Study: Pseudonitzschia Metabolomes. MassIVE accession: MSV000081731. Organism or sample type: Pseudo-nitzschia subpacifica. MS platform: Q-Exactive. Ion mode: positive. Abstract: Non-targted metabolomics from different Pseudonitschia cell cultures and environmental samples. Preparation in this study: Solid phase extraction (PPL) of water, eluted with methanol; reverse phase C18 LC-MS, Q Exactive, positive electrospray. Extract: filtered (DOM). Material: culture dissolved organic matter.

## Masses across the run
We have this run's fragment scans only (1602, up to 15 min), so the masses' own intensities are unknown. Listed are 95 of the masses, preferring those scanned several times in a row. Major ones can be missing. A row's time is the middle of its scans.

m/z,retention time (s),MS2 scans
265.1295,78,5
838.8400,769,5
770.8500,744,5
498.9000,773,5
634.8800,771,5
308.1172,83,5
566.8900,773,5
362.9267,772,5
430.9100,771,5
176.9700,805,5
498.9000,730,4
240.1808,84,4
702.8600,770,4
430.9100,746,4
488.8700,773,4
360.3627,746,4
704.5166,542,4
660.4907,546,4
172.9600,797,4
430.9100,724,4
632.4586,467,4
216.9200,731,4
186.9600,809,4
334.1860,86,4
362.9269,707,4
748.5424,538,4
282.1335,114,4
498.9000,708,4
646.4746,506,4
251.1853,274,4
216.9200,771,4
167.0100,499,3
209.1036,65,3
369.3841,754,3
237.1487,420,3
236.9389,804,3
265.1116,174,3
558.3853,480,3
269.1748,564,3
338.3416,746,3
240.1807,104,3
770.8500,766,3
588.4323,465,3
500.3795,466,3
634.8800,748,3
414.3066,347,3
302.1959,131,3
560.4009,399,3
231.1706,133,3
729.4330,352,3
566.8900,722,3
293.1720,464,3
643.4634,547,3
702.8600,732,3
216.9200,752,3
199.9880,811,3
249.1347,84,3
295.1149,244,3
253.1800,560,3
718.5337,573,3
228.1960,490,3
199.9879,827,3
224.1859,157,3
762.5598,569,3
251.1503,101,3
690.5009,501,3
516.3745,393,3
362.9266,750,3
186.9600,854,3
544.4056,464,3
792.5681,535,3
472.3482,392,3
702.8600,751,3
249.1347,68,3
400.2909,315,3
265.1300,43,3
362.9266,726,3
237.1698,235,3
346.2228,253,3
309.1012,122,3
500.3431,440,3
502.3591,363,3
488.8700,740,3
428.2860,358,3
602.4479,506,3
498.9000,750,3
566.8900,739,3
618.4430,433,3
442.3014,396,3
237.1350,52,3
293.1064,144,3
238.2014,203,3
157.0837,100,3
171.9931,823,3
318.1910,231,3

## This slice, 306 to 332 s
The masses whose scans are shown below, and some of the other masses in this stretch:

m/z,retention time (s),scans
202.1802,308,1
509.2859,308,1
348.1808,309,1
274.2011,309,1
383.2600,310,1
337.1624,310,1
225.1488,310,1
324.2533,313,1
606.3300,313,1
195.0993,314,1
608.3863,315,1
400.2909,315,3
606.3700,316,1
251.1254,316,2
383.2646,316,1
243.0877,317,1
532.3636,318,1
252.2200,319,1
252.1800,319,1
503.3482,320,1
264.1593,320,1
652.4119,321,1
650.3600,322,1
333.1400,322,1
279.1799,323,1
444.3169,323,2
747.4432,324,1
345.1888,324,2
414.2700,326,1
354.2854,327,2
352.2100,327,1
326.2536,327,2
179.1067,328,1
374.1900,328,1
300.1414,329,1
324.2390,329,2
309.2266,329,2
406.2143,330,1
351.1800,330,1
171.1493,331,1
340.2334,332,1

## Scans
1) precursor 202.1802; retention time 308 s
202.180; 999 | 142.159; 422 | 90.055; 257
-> C11H24NO2+; most likely C11H23NO2 as [M+H]+. No structure assigned.
Peak formulas, by exact mass: 90.055 C3H8NO2+ | 142.159 C9H20N+ | 202.180 precursor

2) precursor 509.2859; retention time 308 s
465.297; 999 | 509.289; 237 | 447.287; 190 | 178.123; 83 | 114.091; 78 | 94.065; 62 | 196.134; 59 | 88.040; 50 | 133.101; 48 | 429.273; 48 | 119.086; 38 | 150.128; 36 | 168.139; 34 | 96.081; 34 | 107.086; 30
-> Ion formula probably C26H41N2O8+.
Peak formulas, by exact mass: 88.040 C3H6NO2+ | 94.065 C6H8N+ | 114.091 C6H12NO+ | 133.101 C10H13+ | 178.123 C11H16NO+ | 196.134 C11H18NO2+ | 447.287 C25H39N2O5+ | 465.297 C25H41N2O6+ | 509.289 precursor

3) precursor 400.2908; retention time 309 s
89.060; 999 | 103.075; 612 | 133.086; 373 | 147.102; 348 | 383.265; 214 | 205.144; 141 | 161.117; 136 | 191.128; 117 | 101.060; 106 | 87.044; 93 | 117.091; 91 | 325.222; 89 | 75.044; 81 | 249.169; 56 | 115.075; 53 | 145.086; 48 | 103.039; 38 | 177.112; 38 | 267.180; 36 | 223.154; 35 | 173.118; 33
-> C18H42NO8+; most likely C18H38O8 as [M+NH4]+. No structure assigned.
Peak formulas, by exact mass: 75.044 C3H7O2+ | 87.044 C4H7O2+ | 89.060 C4H9O2+ | 101.060 C5H9O2+ | 103.075 C5H11O2+ | 115.075 C6H11O2+ | 117.091 C6H13O2+ | 133.086 C6H13O3+ | 145.086 C7H13O3+ | 147.102 C7H15O3+ | 161.117 C8H17O3+ | 191.128 C9H19O4+ | 205.144 C10H21O4+ | 325.222 C15H33O7+ | 383.265 C18H39O8+

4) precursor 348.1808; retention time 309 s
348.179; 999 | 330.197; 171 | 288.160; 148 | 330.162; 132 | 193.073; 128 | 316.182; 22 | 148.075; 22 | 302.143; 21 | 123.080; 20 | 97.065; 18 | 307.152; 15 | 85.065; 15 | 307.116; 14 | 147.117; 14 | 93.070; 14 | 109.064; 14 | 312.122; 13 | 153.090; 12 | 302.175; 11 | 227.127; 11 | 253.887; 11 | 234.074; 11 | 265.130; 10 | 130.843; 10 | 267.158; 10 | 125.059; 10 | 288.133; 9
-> Ion formula probably C19H26NO5+.

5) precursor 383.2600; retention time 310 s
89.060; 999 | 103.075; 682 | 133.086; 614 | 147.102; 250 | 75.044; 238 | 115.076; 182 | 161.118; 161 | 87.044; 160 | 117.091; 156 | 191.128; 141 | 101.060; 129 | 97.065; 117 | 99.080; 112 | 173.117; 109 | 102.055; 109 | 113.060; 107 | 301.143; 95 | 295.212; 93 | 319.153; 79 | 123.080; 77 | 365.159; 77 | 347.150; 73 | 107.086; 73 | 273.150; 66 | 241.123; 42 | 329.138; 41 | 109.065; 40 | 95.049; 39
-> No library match. No confident formula. Fragments with one fitting formula: 173.117 C9H17O3+, 161.118 C8H17O3+, 147.102 C7H15O3+, 133.086 C6H13O3+, 123.080 C8H11O+, 117.091 C6H13O2+, 115.076 C6H11O2+, 113.060 C6H9O2+, 107.086 C8H11+, 103.075 C5H11O2+, 102.055 C4H8NO2+, 101.060 C5H9O2+, 99.080 C6H11O+, 97.065 C6H9O+, 89.060 C4H9O2+, 87.044 C4H7O2+, 75.044 C3H7O2+. Commonly read as 133.086 (polyethylene glycol unit), 89.060 (polyethylene glycol unit), though other structures fit.

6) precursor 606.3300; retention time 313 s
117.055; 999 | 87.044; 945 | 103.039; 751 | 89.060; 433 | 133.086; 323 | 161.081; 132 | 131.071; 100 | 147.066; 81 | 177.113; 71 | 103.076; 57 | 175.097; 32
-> Likely COC(=O)COCCOCCOCCOCCOCCOCCOCCOCCOCCOCCOCC(=O)O (C25H48O15, [M+NH4]+).
Peak formulas, by exact mass: 87.044 C4H7O2+ | 89.060 C4H9O2+ | 103.039 C4H7O3+ | 103.076 C5H11O2+ | 117.055 C5H9O3+ | 131.071 C6H11O3+ | 133.086 C6H13O3+ | 147.066 C6H11O4+ | 161.081 C7H13O4+ | 177.113 C8H17O4+
Ranked candidates for C25H48O15 [M+NH4]+: 0.71 COC(=O)COCCOCCOCCOCCOCCOCCOCCOCCOCCOCCOCC(=O)O | 0.29 something else

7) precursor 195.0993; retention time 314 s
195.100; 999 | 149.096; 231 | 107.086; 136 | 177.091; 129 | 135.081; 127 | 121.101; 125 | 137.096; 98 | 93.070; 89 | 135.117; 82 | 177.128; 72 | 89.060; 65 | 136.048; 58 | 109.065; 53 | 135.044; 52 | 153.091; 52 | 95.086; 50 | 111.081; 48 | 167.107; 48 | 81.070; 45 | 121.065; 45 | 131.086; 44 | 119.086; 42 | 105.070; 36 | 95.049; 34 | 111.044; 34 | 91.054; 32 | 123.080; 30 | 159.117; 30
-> Ion formula probably C9H16NaO3+.
Peak formulas, by exact mass: 81.070 C6H9+ | 89.060 C4H9O2+ | 91.054 C7H7+ | 93.070 C7H9+ | 95.049 C6H7O+ | 95.086 C7H11+ | 105.070 C8H9+ | 107.086 C8H11+ | 109.065 C7H9O+ | 111.044 C6H7O2+ | 111.081 C7H11O+ | 119.086 C9H11+ | 121.065 C8H9O+ | 121.101 C9H13+ | 123.080 C8H11O+ | 135.081 C9H11O+ | 137.096 C9H13O+ | 153.091 C9H13O2+ | 195.100 precursor

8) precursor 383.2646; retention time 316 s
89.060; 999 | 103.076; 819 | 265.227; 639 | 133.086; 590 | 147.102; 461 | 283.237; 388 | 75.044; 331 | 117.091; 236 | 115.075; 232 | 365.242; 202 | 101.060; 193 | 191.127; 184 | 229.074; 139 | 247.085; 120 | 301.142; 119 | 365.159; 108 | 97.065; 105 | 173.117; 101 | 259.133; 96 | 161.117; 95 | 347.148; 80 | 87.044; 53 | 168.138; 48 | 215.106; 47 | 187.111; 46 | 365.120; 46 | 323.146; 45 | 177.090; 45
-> Comes out with scan 3, and the two masses fit one molecule, C18H38O8, as [M+NH4]+ there and [M+H]+ here. That would make the ion C18H39O8+.
Peak formulas, by exact mass: 75.044 C3H7O2+ | 87.044 C4H7O2+ | 89.060 C4H9O2+ | 97.065 C6H9O+ | 101.060 C5H9O2+ | 103.076 C5H11O2+ | 115.075 C6H11O2+ | 117.091 C6H13O2+ | 133.086 C6H13O3+ | 147.102 C7H15O3+ | 161.117 C8H17O3+ | 173.117 C9H17O3+ | 187.111 C13H15O+ | 191.127 C9H19O4+

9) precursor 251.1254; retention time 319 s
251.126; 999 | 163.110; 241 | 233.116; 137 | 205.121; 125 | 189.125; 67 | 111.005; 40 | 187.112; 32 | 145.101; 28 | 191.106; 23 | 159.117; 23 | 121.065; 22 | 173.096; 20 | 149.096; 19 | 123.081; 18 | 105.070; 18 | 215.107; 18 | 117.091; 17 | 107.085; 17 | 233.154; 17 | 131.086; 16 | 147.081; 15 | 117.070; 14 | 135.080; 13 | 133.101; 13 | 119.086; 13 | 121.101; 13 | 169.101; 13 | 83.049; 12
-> C12H20NaO4+; most likely C12H20O4 as [M+Na]+. No structure assigned.
Peak formulas, by exact mass: 83.049 C5H7O+ | 105.070 C8H9+ | 107.085 C8H11+ | 111.005 C3H4NaO3+ | 117.070 C9H9+ | 117.091 C6H13O2+ | 119.086 C9H11+ | 121.065 C8H9O+ | 121.101 C9H13+ | 123.081 C8H11O+ | 131.086 C10H11+ | 133.101 C10H13+ | 135.080 C9H11O+ | 145.101 C11H13+ | 147.081 C10H11O+ | 149.096 C10H13O+ | 159.117 C12H15+ | 163.110 C9H16NaO+ | 173.096 C12H13O+ | 189.125 C11H18NaO+ | 191.106 C12H15O2+ | 205.121 C11H18NaO2+ | 233.116 C12H18NaO3+ | 251.126 precursor

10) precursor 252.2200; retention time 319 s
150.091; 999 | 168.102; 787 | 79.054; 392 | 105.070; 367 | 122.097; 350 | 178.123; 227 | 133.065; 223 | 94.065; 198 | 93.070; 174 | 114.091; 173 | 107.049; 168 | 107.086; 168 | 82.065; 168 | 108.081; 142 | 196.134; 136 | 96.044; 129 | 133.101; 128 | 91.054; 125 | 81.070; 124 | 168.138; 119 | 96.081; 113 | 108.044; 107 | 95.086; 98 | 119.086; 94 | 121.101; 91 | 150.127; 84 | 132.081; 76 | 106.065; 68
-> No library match. No confident formula.

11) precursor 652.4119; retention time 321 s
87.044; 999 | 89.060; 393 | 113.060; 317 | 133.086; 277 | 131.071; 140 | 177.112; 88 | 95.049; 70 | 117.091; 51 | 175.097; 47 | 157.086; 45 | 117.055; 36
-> Tentatively HO-PEG14-OH, OCCOCCOCCOCCOCCOCCOCCOCCOCCOCCOCCOCCOCCOCCO (C28H58O15, [M+NH4]+).
Peak formulas, by exact mass: 87.044 C4H7O2+ | 89.060 C4H9O2+ | 95.049 C6H7O+ | 113.060 C6H9O2+ | 117.091 C6H13O2+ | 131.071 C6H11O3+ | 133.086 C6H13O3+ | 157.086 C8H13O3+ | 175.097 C8H15O4+ | 177.112 C8H17O4+
Ranked candidates for C28H58O15 [M+NH4]+: 0.69 HO-PEG14-OH, OCCOCCOCCOCCOCCOCCOCCOCCOCCOCCOCCOCCOCCOCCO | 0.31 something else

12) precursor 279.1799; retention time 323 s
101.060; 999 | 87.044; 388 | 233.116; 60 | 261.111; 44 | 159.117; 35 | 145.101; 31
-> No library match. Tentative formulas, best first: C13H27O6+, score 0.38. Fragments with one fitting formula: 101.060 C5H9O2+, 87.044 C4H7O2+.

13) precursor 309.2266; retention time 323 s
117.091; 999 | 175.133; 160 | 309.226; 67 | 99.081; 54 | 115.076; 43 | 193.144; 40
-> Tentatively PPG (5), CC(O)COC(C)COC(C)COC(C)COC(C)CO or a related isomer (C15H32O6, [M+H]+). Class: Organooxygen compounds.
Peak formulas, by exact mass: 99.081 C6H11O+ | 115.076 C6H11O2+ | 117.091 C6H13O2+ | 175.133 C9H19O3+ | 193.144 C9H21O4+ | 309.226 precursor
Ranked candidates for C15H32O6 [M+H]+: 0.20 PPG (5), CC(O)COC(C)COC(C)COC(C)COC(C)CO | 0.10 OCCCOCCCOCCCOCCCOCCCO | 0.08 CC(O)COCC(C)OC(C)COCC(C)OC(C)CO | 0.05 CC(O)COC(C)COCC(C)OCC(C)OCC(C)O | 0.03 CC(O)COCC(C)OCC(C)OCC(C)OCC(C)O (in silico) | 0.54 something else

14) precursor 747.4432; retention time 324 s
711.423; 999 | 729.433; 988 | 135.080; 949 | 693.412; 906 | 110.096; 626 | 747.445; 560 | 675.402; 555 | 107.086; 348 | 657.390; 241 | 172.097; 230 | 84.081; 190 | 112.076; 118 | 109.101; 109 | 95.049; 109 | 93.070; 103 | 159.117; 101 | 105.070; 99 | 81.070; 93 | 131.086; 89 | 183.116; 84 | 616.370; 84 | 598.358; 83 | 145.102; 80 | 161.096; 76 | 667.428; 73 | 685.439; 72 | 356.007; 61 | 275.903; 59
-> C40H63N2O11+; most likely C40H62N2O11 as [M+H]+. No structure assigned.
Peak formulas, by exact mass: 81.070 C6H9+ | 84.081 C5H10N+ | 93.070 C7H9+ | 95.049 C6H7O+ | 105.070 C8H9+ | 107.086 C8H11+ | 109.101 C8H13+ | 110.096 C7H12N+ | 112.076 C6H10NO+ | 131.086 C10H11+ | 135.080 C9H11O+ | 145.102 C11H13+ | 159.117 C12H15+ | 161.096 C11H13O+ | 172.097 C8H14NO3+ | 598.358 C31H52NO10+ | 616.370 C31H54NO11+ | 657.390 C40H53N2O6+ | 675.402 C40H55N2O7+ | 693.412 C40H57N2O8+ | 711.423 C40H59N2O9+ | 729.433 C40H61N2O10+ | 747.445 precursor

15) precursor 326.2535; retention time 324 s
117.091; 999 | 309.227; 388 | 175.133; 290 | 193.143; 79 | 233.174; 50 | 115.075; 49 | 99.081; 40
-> Appears at about the same time as scan 13, and the two masses fit one molecule, C15H32O6, as [M+H]+ there and [M+NH4]+ here. Tentatively PPG (5), CC(O)COC(C)COC(C)COC(C)COC(C)CO or a related isomer (C15H32O6, [M+NH4]+).
Peak formulas, by exact mass: 115.075 C6H11O2+ | 117.091 C6H13O2+ | 175.133 C9H19O3+ | 193.143 C9H21O4+ | 233.174 C12H25O4+ | 309.227 C15H33O6+
Ranked candidates for C15H32O6 [M+NH4]+: 0.33 PPG (5), CC(O)COC(C)COC(C)COC(C)COC(C)CO | 0.22 OCCCOCCCOCCCOCCCOCCCO | 0.06 CC(O)COCC(C)OCC(C)OCC(C)OCC(C)O (in silico) | 0.04 CC(O)COC(C)COCC(C)OCC(C)OCC(C)O | 0.03 CC(O)COCC(C)OC(C)COCC(C)OC(C)CO | 0.32 something else

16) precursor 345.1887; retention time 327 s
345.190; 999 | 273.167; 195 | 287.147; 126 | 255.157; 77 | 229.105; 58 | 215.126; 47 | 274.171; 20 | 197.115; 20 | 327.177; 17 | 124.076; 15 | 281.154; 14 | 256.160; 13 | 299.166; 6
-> Ion formula probably C15H30NaO7+.
Peak formulas, by exact mass: 197.115 C9H18NaO3+ | 215.126 C9H20NaO4+ | 229.105 C9H18NaO5+ | 255.157 C12H24NaO4+ | 273.167 C12H26NaO5+ | 287.147 C12H24NaO6+ | 327.177 C15H28NaO6+ | 345.190 precursor

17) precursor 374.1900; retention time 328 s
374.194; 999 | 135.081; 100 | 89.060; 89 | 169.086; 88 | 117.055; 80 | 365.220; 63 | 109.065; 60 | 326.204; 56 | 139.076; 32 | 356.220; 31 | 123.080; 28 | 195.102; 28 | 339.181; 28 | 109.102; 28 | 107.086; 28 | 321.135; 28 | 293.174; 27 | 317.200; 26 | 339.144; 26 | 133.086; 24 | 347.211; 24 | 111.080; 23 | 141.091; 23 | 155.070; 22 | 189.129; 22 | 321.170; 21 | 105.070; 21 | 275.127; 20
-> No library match. No confident formula. Fragments with one fitting formula: 141.091 C8H13O2+, 139.076 C8H11O2+, 135.081 C9H11O+, 133.086 C6H13O3+, 123.080 C8H11O+, 117.055 C5H9O3+, 111.080 C7H11O+, 109.102 C8H13+, 109.065 C7H9O+, 107.086 C8H11+, 105.070 C8H9+, 89.060 C4H9O2+. Commonly read as 133.086 (polyethylene glycol unit), 89.060 (polyethylene glycol unit), though other structures fit.

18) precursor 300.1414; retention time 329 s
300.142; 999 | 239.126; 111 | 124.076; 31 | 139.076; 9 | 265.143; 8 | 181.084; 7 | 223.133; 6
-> Likely Saxitoxin, N=C1NC2C(COC(N)=O)NC(=N)N3CCC(O)(O)C23N1 (C10H17N7O4, [M+H]+).
Peak formulas, by exact mass: 181.084 C6H9N6O+ | 239.126 C9H15N6O2+ | 300.142 precursor
Ranked candidates for C10H17N7O4 [M+H]+: 0.83 Saxitoxin, N=C1NC2C(COC(N)=O)NC(=N)N3CCC(O)(O)C23N1 | 0.17 something else

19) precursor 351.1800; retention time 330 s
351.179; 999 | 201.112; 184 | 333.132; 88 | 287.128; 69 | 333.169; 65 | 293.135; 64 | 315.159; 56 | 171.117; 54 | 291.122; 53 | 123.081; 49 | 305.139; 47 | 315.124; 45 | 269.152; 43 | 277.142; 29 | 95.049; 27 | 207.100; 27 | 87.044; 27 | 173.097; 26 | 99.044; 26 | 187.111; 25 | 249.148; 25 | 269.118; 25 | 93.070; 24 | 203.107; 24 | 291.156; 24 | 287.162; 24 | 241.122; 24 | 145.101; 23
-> Ion formula probably C19H27O6+.
Peak formulas, by exact mass: 87.044 C4H7O2+ | 93.070 C7H9+ | 95.049 C6H7O+ | 99.044 C5H7O2+ | 123.081 C8H11O+ | 145.101 C11H13+ | 171.117 C13H15+ | 173.097 C12H13O+ | 187.111 C13H15O+ | 201.112 C10H17O4+ | 203.107 C13H15O2+ | 241.122 C16H17O2+ | 249.148 C15H21O3+ | 269.118 C17H17O3+ | 287.128 C17H19O4+ | 291.122 C16H19O5+ | 305.139 C17H21O5+ | 315.159 C19H23O4+ | 333.169 C19H25O5+ | 351.179 precursor
Ranked candidates for C19H26O6 [M+H]+: 0.14 Eurycolactone E, CC1=CC(O)C(O)C2(C)C1CC(=O)C1(C)C3C(=O)OC(C3C)C(O)C12 | 0.09 eurycomalide A, CC1CC(O)C(O)C2(C)C1=CC(=O)C1(C)C3C(=O)OC(C3C)C(O)C21 | 0.05 C=C1CC(O)C(O)C2(C)C1CC(=O)C1(C)C3C(=O)OC(C3C)C(O)C12 | 0.72 something else

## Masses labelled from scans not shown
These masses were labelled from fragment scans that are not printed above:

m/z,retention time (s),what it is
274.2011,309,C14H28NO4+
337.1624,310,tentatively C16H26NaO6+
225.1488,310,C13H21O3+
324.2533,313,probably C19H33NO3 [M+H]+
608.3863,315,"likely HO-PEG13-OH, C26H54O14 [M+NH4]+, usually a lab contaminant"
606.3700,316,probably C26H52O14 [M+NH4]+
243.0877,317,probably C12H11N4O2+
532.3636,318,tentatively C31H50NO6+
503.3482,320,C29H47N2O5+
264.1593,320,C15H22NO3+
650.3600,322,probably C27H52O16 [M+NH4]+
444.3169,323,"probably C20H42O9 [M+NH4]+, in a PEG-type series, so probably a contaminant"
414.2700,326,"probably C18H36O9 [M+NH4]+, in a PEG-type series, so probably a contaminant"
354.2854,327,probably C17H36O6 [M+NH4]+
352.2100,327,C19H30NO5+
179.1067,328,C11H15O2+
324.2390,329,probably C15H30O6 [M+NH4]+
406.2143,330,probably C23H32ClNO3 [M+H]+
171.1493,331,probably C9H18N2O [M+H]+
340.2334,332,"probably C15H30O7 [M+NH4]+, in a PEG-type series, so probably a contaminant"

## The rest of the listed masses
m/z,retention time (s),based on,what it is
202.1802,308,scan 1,probably C11H23NO2 [M+H]+
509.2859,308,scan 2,tentatively C26H41N2O8+
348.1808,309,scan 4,tentatively C19H26NO5+
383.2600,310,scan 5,unlabelled
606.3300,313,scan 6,"likely COC(=O)COCCOCCOCCOCCOCCOCCOCCOCCOCCOCCOCC(=O)O, C25H48O15 [M+NH4]+, usually a lab contaminant"
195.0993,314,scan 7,tentatively C9H16NaO3+
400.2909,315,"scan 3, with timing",probably [M+NH4]+ of the molecule that gives 383.2646 (C18H38O8)
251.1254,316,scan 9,probably C12H20O4 [M+Na]+
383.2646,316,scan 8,probably C18H38O8 [M+H]+
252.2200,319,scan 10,unlabelled
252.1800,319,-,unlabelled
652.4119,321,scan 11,"tentatively HO-PEG14-OH, C28H58O15 [M+NH4]+, usually a lab contaminant"
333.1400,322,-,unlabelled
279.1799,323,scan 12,unlabelled
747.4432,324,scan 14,probably C40H62N2O11 [M+H]+
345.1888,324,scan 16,tentatively C15H30NaO7+
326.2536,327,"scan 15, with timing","probably [M+NH4]+ of the molecule that gives 309.2266 (tentatively PPG (5) or an isomer), usually a lab contaminant"
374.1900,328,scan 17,unlabelled
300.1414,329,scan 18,"likely Saxitoxin, C10H17N7O4 [M+H]+"
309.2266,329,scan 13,"tentatively PPG (5) or an isomer, C15H32O6 [M+H]+, usually a lab contaminant"
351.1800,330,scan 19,tentatively C19H27O6+

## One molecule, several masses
- At 316 s, 2 masses probably come from one molecule, C18H38O8: 383.2646 [M+H]+ and 400.2909 [M+NH4]+.
- At 329 s, 2 masses probably come from one molecule, tentatively PPG (5) or an isomer (C15H32O6), usually a lab contaminant: 309.2266 [M+H]+ and 326.2536 [M+NH4]+.